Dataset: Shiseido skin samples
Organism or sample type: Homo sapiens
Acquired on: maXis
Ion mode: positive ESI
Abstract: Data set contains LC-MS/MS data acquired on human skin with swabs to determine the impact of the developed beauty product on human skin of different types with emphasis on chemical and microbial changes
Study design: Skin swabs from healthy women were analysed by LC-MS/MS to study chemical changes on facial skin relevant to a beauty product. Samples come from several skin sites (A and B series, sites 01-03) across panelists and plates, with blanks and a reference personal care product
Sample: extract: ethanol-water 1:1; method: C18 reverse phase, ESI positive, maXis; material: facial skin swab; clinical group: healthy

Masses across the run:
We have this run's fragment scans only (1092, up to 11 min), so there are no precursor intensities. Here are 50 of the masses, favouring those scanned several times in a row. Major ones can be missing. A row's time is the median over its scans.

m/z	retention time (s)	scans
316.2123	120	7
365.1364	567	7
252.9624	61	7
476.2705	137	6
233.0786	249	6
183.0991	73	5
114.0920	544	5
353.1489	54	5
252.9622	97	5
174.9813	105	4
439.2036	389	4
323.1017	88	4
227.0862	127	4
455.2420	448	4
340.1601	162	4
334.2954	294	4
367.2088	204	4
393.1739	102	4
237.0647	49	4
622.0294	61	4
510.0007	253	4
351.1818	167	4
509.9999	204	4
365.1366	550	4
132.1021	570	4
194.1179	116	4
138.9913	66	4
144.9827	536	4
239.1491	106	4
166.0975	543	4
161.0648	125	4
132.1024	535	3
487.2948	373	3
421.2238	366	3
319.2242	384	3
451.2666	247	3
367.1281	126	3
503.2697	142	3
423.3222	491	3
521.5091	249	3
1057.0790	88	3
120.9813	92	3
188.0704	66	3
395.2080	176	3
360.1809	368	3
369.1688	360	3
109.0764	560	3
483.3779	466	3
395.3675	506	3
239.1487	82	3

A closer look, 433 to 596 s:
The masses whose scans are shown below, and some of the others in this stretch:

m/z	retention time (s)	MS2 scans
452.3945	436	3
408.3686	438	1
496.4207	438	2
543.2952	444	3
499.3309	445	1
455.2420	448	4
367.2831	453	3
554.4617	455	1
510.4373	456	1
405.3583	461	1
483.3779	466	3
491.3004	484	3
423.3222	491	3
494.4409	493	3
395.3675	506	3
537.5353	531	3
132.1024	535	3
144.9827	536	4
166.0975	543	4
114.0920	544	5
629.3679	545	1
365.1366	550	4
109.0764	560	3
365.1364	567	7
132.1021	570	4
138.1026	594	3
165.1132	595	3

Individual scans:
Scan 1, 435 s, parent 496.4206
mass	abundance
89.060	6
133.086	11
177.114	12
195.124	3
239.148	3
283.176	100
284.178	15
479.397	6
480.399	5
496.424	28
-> Ion C26H58NO7+, likely [M+NH4]+ of C26H54O7; structure open. (p = 0.97).
Peak formulas, by exact mass:
  283.176: C12H27O7+
  479.397: C26H55O7+ (NH3 lost)
  496.424: C26H58NO7+ (precursor)
Candidates for C26H54O7 [M+NH4]+, with the chance of each:
  28% 3,6,9,12,15,18-Hexaoxadotriacontan-1-ol, CCCCCCCCCCCCCCOCCOCCOCCOCCOCCOCCO
  5% CCCCCCCCCCCCC(C)OCCOCCOCCOCCOCCOCCO (in silico)
  67% none of these

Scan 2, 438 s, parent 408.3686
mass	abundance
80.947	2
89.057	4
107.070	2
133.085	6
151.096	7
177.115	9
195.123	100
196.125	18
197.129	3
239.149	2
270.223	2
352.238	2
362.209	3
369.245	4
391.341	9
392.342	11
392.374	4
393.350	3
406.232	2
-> Ion C22H50NO5+, likely [M+NH4]+ of C22H46O5; structure open. (p = 0.92). Likely class: Organooxygen compounds.
Peak formulas, by exact mass:
  151.096: C6H15O4+
  195.123: C8H19O5+
  391.341: C22H47O5+ (NH3 lost)
  392.342: C21H46NO5+ (CH4 lost)
Candidates for C22H46O5 [M+NH4]+, with the chance of each:
  50% 2-[2-[2-(2-tetradecoxyethoxy)ethoxy]ethoxy]ethanol, CCCCCCCCCCCCCCOCCOCCOCCOCCO
  50% none of these

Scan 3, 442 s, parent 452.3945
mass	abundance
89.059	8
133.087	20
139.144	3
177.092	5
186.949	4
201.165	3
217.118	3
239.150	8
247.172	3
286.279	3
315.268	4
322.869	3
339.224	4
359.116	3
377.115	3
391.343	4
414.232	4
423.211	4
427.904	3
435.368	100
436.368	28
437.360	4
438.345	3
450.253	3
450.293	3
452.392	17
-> Ion formula C24H54NO6+; adduct and structure open. (p = 0.99). Likely class: Organooxygen compounds.
Peak formulas, by exact mass:
  239.150: C10H23O6+
  435.368: C24H51O6+ (NH3 lost)
  436.368: C23H50NO6+ (CH4 lost)
  452.392: C24H54NO6+ (precursor)

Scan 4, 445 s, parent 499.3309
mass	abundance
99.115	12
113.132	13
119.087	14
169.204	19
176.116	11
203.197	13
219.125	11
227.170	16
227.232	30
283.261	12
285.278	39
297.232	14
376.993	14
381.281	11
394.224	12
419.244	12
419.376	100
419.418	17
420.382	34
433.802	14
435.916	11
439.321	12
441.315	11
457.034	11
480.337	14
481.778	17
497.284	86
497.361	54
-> Precursor loses SO3 to 419.376. Low-mass fragments fit 113.132 C8H17+.

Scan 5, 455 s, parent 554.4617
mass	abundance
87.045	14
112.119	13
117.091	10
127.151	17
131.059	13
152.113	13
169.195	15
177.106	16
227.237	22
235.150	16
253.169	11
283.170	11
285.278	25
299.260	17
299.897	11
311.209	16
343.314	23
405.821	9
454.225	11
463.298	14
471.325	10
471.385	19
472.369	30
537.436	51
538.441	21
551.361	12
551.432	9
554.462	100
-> Precursor loses NH3 to 537.436. Low-mass fragments fit 169.195 C12H25+, 87.045 C4H7O2+.

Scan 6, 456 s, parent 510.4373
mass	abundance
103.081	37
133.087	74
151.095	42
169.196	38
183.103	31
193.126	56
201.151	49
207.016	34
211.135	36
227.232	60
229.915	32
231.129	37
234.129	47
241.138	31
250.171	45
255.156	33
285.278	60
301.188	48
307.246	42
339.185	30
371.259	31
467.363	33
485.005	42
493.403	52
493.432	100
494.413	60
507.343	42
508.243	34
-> Low-mass fragments fit 169.196 C12H25+.

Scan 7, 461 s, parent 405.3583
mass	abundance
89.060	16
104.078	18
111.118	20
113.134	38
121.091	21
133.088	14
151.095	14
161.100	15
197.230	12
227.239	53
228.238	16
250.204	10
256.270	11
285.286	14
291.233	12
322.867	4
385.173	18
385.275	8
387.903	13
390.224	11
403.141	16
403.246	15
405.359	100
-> Low-mass fragments fit 113.134 C8H17+, 111.118 C8H15+, 89.060 C4H9O2+.

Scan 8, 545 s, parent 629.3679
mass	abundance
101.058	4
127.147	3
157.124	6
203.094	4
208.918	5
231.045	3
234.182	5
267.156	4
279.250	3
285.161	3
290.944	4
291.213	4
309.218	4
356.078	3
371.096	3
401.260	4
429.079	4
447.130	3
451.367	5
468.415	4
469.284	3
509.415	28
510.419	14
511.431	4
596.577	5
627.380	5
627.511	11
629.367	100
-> Low-mass fragments fit 157.124 C9H17O2+, 127.147 C9H19+.

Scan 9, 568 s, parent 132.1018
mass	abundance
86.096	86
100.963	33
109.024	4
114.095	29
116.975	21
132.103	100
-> Ion C6H14NO2+, likely [M+H]+ of C6H13NO2; structure open. (p = 0.91).
Peak formulas, by exact mass:
  86.096: C5H12N+ (CH2O2 lost)
  132.103: C6H14NO2+ (precursor)
Candidates for C6H13NO2 [M+H]+, with the chance of each:
  4% Leucine, CC(C)CC(N)C(=O)O
  4% CCC(O)CN(C)C=O (in silico)
  3% Isoleucine, CCC(C)C(N)C(=O)O
  89% none of these

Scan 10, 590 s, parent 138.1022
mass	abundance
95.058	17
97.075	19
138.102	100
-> Ion formula C7H12N3+; adduct and structure open. (p = 0.94).
Peak formulas, by exact mass:
  97.075: C5H9N2+ (C2H3N lost)
  138.102: C7H12N3+ (precursor)

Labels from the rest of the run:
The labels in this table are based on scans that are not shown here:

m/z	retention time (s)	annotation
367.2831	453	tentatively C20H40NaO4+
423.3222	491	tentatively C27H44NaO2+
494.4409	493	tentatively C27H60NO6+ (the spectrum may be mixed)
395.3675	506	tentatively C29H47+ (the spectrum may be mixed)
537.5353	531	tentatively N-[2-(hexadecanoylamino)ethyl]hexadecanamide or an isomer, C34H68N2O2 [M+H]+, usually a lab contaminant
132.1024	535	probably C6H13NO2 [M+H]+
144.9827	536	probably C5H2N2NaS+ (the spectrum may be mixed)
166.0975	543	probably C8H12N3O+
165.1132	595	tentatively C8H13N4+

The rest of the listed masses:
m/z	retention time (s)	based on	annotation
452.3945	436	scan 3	C24H54NO6+
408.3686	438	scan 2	probably C22H46O5 [M+NH4]+
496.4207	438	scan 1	probably C26H54O7 [M+NH4]+
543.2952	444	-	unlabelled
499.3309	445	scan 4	unlabelled
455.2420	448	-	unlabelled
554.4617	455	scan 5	unlabelled
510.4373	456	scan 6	unlabelled
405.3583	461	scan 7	unlabelled
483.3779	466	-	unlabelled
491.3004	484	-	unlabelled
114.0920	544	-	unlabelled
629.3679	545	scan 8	unlabelled
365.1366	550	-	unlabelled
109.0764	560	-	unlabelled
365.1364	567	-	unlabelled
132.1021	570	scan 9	probably C6H13NO2 [M+H]+
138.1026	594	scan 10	C7H12N3+